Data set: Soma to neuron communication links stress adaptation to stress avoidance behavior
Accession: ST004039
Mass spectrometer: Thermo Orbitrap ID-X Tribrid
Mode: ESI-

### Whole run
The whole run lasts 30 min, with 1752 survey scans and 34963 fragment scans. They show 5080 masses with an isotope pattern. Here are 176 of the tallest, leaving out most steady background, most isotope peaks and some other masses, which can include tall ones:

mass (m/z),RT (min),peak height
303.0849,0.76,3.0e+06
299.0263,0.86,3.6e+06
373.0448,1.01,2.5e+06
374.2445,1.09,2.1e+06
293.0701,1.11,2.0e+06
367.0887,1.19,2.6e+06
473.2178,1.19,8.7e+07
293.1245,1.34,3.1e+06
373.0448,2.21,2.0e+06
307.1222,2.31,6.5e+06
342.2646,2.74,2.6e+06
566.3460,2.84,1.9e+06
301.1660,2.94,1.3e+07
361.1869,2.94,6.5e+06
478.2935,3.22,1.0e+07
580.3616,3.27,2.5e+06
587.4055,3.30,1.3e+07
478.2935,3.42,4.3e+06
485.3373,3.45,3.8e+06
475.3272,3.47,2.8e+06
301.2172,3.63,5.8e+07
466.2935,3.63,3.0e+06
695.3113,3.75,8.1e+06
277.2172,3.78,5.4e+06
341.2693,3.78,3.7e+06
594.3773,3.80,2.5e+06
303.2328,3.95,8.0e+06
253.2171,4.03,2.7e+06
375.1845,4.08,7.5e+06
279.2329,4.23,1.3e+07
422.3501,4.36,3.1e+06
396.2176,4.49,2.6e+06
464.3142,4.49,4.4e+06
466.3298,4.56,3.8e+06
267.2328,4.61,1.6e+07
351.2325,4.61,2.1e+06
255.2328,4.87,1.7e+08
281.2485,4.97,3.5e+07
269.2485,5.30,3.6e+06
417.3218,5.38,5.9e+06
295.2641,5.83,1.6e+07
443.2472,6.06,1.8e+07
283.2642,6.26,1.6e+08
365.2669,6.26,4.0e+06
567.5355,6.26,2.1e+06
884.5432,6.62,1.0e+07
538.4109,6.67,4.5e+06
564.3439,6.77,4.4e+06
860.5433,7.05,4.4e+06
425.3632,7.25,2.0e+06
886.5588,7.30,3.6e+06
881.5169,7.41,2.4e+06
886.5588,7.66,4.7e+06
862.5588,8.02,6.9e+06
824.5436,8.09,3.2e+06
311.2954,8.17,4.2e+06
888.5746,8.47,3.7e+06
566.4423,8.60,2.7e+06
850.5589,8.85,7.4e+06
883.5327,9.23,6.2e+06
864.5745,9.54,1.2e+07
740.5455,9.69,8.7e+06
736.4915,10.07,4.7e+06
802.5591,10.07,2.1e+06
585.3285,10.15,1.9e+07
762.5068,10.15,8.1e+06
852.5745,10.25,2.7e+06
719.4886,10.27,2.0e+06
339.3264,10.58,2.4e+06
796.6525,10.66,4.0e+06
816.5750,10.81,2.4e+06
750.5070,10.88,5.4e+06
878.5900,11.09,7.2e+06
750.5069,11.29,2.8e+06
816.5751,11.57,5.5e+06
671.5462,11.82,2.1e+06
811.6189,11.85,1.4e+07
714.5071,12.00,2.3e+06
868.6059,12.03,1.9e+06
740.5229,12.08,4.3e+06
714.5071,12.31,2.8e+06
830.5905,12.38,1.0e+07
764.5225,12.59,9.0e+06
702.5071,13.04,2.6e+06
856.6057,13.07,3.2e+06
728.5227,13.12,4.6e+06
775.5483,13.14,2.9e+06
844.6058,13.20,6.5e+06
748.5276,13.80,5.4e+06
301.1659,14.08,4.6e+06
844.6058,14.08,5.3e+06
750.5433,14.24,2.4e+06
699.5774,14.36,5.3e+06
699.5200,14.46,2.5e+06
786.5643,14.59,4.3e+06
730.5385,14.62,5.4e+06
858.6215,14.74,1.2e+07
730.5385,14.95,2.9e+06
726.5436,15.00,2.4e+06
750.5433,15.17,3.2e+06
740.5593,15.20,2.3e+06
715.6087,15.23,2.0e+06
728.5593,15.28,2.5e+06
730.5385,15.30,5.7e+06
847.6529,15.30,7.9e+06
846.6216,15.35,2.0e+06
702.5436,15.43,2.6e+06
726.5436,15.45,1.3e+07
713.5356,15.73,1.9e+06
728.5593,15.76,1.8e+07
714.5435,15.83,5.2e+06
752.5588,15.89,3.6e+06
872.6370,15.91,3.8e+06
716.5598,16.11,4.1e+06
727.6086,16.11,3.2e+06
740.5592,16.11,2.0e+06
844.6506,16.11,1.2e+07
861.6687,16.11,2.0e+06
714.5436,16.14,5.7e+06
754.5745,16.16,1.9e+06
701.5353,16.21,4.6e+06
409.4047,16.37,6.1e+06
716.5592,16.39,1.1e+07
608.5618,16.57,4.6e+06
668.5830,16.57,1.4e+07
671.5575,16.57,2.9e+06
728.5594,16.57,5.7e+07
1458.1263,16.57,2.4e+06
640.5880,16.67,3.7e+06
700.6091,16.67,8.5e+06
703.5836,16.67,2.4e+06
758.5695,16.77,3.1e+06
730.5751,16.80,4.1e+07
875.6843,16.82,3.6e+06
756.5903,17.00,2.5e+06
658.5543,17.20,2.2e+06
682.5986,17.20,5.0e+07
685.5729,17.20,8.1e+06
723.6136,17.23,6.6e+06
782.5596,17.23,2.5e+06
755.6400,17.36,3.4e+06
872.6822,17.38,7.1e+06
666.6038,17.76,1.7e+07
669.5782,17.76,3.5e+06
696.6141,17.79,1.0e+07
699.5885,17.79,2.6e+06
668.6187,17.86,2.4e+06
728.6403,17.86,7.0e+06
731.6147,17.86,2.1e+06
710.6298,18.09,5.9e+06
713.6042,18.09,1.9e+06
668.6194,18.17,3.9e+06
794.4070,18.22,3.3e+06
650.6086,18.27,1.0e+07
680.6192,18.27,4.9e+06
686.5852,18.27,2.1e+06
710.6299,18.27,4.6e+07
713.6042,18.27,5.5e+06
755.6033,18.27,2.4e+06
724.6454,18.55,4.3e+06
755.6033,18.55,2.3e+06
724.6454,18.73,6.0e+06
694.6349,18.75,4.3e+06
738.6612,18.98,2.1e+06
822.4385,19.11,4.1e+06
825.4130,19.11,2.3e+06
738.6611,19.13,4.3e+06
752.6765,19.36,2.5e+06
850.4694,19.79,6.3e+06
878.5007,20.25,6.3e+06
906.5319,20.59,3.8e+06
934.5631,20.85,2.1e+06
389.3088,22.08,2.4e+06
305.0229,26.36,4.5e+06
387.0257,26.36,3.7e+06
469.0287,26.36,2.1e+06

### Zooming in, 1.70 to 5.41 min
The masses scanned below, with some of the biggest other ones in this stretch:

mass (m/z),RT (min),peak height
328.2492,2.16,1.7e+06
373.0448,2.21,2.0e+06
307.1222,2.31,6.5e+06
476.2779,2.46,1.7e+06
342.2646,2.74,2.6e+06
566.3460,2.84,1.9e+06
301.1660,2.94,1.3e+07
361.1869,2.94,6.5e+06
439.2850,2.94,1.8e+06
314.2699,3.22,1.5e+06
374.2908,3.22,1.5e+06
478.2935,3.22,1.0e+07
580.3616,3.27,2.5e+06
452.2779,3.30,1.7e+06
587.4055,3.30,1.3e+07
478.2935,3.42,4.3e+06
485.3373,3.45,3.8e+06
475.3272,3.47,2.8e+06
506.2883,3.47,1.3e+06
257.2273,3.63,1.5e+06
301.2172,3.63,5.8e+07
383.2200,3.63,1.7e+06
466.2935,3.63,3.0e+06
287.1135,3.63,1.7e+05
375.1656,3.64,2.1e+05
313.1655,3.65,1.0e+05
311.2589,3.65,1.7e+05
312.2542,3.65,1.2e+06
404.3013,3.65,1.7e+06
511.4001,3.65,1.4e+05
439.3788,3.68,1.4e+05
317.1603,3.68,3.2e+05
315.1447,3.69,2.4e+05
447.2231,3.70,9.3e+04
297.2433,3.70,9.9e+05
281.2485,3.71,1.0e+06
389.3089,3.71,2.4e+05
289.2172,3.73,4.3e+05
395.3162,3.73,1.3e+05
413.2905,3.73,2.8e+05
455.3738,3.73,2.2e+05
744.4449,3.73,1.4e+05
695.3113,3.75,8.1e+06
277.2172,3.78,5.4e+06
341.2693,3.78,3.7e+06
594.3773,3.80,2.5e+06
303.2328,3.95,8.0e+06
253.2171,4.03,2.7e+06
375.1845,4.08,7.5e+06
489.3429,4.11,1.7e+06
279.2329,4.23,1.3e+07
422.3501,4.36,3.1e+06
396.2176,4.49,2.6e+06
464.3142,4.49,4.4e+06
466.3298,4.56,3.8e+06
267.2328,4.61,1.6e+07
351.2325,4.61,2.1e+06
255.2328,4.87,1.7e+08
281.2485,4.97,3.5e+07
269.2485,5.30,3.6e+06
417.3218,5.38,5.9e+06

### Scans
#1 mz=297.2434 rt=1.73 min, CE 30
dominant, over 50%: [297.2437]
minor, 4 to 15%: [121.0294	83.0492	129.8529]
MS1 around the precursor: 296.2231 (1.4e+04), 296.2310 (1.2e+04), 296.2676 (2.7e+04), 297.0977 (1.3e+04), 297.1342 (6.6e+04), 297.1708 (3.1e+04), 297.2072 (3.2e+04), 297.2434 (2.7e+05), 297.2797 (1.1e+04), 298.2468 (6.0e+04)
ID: Ion formula probably C18H33O3-. This scan alone may not settle the call.

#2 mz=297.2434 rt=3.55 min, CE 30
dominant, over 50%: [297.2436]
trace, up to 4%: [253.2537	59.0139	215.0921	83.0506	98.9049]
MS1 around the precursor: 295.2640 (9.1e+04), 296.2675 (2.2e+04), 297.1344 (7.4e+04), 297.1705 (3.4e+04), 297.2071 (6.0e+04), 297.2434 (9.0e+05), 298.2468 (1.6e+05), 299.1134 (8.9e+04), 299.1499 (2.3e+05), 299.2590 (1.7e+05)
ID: Composition C18H33O3-; not identified further. Confidence 0.97.
Candidates for C18H34O3 [M-H]-, with the chance of each:
  0.09 6-keto stearic acid, CCCCCCCCCCCCC(=O)CCCCC(=O)O
  0.05 4-Oxooctadecanoic acid, CCCCCCCCCCCCCCC(=O)CCC(=O)O
  0.86 other
Fragment ions:
  297.2436 = C18H33O3- (precursor)
  253.2537 = C17H33O- loss of CO2
  83.0506 = C5H7O-
  59.0139 = C2H3O2-

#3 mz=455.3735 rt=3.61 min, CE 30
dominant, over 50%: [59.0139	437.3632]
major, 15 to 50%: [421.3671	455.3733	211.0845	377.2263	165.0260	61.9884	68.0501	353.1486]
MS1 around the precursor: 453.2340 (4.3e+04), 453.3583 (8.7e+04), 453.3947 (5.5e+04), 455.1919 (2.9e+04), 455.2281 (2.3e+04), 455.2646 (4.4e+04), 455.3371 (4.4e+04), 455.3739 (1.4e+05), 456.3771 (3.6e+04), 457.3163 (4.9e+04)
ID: Composition C27H51O5-; not identified further. This scan alone may not settle the call.

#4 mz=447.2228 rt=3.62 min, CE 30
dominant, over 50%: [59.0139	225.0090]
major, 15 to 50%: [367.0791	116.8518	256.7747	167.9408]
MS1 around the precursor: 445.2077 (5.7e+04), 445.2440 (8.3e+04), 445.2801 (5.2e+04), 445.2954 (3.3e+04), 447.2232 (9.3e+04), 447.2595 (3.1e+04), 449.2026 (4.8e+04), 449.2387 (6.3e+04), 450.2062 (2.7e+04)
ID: Ion formula probably C21H35O10-. Much of the strong signal is not assigned to this ion.

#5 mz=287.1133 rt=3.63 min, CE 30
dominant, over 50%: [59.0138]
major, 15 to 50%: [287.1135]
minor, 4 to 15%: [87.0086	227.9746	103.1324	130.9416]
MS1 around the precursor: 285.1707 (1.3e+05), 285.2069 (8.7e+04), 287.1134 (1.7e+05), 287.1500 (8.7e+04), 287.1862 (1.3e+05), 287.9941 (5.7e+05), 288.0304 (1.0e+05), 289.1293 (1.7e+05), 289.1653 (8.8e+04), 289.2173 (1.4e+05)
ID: Ion formula probably C13H19O7-. Confidence 0.56. The spectrum may be mixed.
Fragment ions:
  287.1135 = C13H19O7- (precursor)
  87.0086 = C3H3O3-
  59.0138 = C2H3O2-

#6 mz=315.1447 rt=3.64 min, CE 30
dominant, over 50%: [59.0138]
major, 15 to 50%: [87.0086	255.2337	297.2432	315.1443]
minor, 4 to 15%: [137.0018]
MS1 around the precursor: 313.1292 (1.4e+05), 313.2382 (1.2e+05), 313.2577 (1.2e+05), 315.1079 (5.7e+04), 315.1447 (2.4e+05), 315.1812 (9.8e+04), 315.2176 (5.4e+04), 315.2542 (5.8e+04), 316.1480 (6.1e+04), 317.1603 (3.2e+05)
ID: Ion formula probably C15H23O7-. This scan alone may not settle the call. Confidence 0.80. The spectrum may be mixed.
Fragment ions:
  315.1443 = C15H23O7- (precursor)
  87.0086 = C3H3O3-
  59.0138 = C2H3O2-

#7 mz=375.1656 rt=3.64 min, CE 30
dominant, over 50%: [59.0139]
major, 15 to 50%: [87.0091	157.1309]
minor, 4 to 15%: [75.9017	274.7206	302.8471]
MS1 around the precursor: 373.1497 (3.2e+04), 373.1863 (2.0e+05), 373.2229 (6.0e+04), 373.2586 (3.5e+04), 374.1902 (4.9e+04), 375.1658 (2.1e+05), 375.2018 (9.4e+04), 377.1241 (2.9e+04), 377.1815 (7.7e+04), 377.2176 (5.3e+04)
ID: Ion formula probably C17H27O9-. Confidence 0.72.
Fragment ions:
  87.0091 = C3H3O3-
  59.0139 = C2H3O2-

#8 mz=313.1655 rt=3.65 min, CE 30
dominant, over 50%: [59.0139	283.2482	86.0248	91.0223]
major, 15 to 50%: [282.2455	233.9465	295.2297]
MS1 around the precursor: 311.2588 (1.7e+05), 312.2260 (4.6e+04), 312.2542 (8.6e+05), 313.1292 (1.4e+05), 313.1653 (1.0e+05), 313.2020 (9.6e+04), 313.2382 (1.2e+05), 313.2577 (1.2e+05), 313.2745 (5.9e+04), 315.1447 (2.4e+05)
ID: Ion formula probably C16H25O6-. This scan alone may not settle the call. Much of the strong signal is not assigned to this ion. The spectrum may be mixed.

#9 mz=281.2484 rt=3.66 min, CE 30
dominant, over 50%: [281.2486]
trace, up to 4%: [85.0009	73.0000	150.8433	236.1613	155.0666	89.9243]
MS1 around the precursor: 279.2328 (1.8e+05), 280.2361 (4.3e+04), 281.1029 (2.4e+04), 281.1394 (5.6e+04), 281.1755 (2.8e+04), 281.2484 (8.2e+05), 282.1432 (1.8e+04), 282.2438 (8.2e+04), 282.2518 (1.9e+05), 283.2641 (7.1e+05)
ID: Composition C18H33O2-; not identified further. This scan alone may not settle the call.

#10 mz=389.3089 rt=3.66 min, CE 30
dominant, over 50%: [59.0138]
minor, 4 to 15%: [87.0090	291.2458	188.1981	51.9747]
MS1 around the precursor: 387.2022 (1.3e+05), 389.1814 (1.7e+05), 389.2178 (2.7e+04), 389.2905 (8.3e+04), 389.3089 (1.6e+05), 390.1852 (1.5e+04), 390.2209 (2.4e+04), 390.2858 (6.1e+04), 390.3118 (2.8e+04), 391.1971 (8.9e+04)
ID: Composition C21H42NO5-; not identified further. What was isolated is the M+1 isotope of that ion. Confidence 0.94. The spectrum may be mixed.

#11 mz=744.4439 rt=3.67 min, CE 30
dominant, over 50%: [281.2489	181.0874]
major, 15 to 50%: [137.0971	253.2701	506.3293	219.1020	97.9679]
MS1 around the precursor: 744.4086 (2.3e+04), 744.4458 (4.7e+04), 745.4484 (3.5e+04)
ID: Likely the lipid PC 30:4;O3 (C38H68NO11P, [M-H]-). Confidence 0.75.
Fragment ions:
  281.2489 = C18H33O2-
  219.1020 = C13H15O3-
  181.0874 = C10H13O3-
  137.0971 = C9H13O-

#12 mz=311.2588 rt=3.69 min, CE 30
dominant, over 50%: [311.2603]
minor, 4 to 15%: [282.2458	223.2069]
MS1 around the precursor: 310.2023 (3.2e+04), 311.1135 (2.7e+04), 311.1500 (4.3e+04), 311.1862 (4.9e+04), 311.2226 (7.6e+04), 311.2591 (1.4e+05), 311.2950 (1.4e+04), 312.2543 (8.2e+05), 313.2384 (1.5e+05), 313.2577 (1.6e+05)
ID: Ion formula probably C19H35O3-. This scan alone may not settle the call. The spectrum may be mixed.

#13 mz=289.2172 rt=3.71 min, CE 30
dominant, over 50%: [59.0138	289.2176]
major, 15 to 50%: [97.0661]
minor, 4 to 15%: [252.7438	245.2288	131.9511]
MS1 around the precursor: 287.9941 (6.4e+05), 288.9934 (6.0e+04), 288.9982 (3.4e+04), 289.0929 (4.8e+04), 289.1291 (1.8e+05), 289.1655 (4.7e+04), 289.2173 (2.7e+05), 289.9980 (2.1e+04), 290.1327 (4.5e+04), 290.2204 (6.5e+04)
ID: Composition C19H29O2-; not identified further. Confidence 0.90.
Fragment ions:
  289.2176 = C19H29O2- (precursor)
  97.0661 = C6H9O-
  59.0138 = C2H3O2-

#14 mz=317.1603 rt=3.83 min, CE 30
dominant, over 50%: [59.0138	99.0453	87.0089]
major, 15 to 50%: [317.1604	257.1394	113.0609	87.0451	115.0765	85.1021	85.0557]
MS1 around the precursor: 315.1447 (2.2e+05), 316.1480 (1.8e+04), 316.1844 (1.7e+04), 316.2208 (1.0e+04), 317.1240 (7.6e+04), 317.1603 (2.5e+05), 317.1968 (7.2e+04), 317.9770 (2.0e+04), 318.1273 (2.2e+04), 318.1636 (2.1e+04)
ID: Composition C15H25O7-; not identified further. Confidence 0.98.
Fragment ions:
  317.1604 = C15H25O7- (precursor)
  257.1394 = C13H21O5- loss of C2H4O2
  115.0765 = C6H11O2-
  113.0609 = C6H9O2-
  99.0453 = C5H7O2-
  87.0451 = C4H7O2-
  87.0089 = C3H3O3-
  85.1021 = C6H13-
  59.0138 = C2H3O2-

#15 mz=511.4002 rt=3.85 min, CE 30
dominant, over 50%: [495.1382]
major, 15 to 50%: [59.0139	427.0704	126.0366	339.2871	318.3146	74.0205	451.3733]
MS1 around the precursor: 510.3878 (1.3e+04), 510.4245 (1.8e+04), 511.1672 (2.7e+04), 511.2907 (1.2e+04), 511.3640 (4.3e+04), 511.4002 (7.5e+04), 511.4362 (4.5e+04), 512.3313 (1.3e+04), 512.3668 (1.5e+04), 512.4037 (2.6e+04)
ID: Ion formula probably C30H55O6-. This scan alone may not settle the call. The spectrum may be mixed.

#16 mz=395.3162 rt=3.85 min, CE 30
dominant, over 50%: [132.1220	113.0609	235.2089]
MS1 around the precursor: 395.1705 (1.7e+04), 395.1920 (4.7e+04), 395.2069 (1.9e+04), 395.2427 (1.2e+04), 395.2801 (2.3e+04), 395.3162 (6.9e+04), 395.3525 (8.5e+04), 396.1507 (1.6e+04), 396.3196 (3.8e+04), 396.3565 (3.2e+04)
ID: Ion formula probably C24H43O4-. The spectrum may be mixed.

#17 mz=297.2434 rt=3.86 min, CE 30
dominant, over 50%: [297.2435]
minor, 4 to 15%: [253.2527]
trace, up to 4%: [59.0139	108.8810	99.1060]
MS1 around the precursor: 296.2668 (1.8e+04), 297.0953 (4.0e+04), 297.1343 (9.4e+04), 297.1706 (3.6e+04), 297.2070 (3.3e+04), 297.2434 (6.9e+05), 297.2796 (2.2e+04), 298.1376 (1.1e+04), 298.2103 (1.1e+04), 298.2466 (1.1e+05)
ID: Composition C18H33O3-; not identified further. Confidence 0.98.
Candidates for C18H34O3 [M-H]-, with the chance of each:
  0.18 3-pentadecyloxirane-2-carboxylic acid, CCCCCCCCCCCCCCCC1OC1C(=O)O
  0.05 3-oxooctadecanoic acid, CCCCCCCCCCCCCCCC(=O)CC(=O)O
  0.77 other
Fragment ions:
  297.2435 = C18H33O3- (precursor)
  253.2527 = C17H33O- loss of CO2
  59.0139 = C2H3O2-

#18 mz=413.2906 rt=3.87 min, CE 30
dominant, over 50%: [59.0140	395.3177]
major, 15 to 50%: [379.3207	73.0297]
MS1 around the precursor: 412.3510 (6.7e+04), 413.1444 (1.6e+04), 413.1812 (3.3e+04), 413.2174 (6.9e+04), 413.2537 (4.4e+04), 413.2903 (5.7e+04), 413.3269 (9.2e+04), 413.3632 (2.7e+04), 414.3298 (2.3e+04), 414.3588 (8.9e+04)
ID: Composition C23H41O6-; not identified further. This scan alone may not settle the call. Confidence 0.92. The spectrum may be mixed.
Fragment ions:
  73.0297 = C3H5O2-
  59.0140 = C2H3O2-

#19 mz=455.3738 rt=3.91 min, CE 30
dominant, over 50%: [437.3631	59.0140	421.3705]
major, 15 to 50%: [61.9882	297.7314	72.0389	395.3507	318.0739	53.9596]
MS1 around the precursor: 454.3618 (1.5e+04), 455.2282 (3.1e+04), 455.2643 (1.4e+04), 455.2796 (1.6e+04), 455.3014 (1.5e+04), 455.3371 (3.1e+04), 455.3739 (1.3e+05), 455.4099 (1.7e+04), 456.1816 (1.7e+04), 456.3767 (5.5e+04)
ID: Ion formula probably C27H51O5-. This scan alone may not settle the call. The spectrum may be mixed.

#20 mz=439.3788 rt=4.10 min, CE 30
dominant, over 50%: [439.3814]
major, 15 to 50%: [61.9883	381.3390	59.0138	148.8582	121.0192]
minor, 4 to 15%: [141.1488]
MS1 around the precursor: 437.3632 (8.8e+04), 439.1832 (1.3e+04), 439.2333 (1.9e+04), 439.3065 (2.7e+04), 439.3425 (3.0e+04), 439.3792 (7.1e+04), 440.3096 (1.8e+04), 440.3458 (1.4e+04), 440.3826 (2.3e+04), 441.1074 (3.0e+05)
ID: Ion formula probably C27H51O4-. This scan alone may not settle the call. The spectrum may be mixed.

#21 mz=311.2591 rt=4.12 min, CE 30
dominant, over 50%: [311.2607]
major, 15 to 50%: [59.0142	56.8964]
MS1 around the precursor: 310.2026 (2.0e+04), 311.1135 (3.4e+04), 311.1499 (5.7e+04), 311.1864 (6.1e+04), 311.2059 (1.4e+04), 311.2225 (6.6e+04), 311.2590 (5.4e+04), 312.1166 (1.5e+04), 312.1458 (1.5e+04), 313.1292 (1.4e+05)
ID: Composition C19H35O3-; not identified further. This scan alone may not settle the call. Confidence 0.96. The spectrum may be mixed.
Fragment ions:
  311.2607 = C19H35O3- (precursor)
  59.0142 = C2H3O2-

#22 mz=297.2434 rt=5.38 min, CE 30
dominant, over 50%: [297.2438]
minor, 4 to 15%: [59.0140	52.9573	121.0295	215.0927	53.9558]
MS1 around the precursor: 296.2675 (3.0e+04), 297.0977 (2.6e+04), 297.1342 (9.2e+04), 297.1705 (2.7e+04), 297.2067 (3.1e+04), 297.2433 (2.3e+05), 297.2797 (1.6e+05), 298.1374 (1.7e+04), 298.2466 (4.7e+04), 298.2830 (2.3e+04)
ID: Ion formula probably C18H33O3-. The spectrum may be mixed.

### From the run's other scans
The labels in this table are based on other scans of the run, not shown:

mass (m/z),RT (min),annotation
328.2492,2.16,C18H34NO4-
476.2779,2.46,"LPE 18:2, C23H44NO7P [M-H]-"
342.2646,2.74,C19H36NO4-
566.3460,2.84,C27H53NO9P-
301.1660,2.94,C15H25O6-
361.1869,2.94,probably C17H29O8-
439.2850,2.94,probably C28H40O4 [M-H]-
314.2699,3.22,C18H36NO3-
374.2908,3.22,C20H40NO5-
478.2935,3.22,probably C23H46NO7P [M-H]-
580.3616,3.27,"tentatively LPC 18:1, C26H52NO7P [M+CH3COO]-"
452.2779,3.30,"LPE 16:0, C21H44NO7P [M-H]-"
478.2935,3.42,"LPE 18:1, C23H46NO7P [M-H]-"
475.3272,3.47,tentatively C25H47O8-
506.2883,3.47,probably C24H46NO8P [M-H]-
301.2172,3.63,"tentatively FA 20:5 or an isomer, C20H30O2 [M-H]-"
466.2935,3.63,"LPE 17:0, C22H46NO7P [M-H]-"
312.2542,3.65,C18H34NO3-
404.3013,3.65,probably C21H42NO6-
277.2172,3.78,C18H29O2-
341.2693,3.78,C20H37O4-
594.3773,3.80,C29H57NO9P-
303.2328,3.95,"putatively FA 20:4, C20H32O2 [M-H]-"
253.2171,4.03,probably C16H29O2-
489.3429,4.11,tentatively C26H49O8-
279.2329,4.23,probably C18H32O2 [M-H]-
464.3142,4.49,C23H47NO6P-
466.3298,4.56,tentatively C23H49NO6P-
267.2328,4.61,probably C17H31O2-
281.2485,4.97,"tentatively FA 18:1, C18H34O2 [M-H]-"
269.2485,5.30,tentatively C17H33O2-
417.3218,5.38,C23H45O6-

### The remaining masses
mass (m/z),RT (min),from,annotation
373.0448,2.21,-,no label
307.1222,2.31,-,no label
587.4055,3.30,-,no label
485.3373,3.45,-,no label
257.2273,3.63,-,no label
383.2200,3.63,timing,probably [M-H+CH3COONa]- of the molecule that gives 301.2172 (tentatively FA 20:5 or an isomer)
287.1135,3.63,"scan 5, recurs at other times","tentatively C13H19O7- (the spectrum may be mixed) (perhaps background, or a peak's tail)"
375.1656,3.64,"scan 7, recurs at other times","tentatively C17H27O9- (perhaps background, or a peak's tail)"
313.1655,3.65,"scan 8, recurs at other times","tentatively C16H25O6- (the spectrum may be mixed) (perhaps background, or a peak's tail)"
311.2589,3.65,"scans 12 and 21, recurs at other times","tentatively C19H35O3- (the spectrum may be mixed) (perhaps background, or a peak's tail)"
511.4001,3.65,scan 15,tentatively C30H55O6- (the spectrum may be mixed)
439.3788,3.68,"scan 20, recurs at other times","tentatively C27H51O4- (the spectrum may be mixed) (perhaps background, or a peak's tail)"
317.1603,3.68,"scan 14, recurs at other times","C15H25O7- (perhaps background, or a peak's tail)"
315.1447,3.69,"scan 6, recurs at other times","tentatively C15H23O7- (the spectrum may be mixed) (perhaps background, or a peak's tail)"
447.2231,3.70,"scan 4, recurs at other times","tentatively C21H35O10- (the spectrum may be mixed) (perhaps background, or a peak's tail)"
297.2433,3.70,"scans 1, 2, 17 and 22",tentatively C18H33O3-
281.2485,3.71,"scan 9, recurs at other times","probably C18H33O2- (perhaps background, or a peak's tail)"
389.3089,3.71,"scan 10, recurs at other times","perhaps an isotope peak of C21H42NO5- (perhaps background, or a peak's tail)"
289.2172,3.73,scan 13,C19H29O2-
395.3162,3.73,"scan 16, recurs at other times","tentatively C24H43O4- (the spectrum may be mixed) (perhaps background, or a peak's tail)"
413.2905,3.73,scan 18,probably C23H41O6- (the spectrum may be mixed)
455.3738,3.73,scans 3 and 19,probably C27H51O5-
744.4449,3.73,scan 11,"likely PC 30:4;O3, C38H68NO11P [M-H]-"
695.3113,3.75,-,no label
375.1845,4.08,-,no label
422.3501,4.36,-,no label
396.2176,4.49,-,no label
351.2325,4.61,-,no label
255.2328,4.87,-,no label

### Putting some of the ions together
- At 3.63 min, 2 masses probably come from one molecule, tentatively FA 20:5 or an isomer (C20H30O2): 301.2172 [M-H]- and 383.2200 [M-H+CH3COONa]-.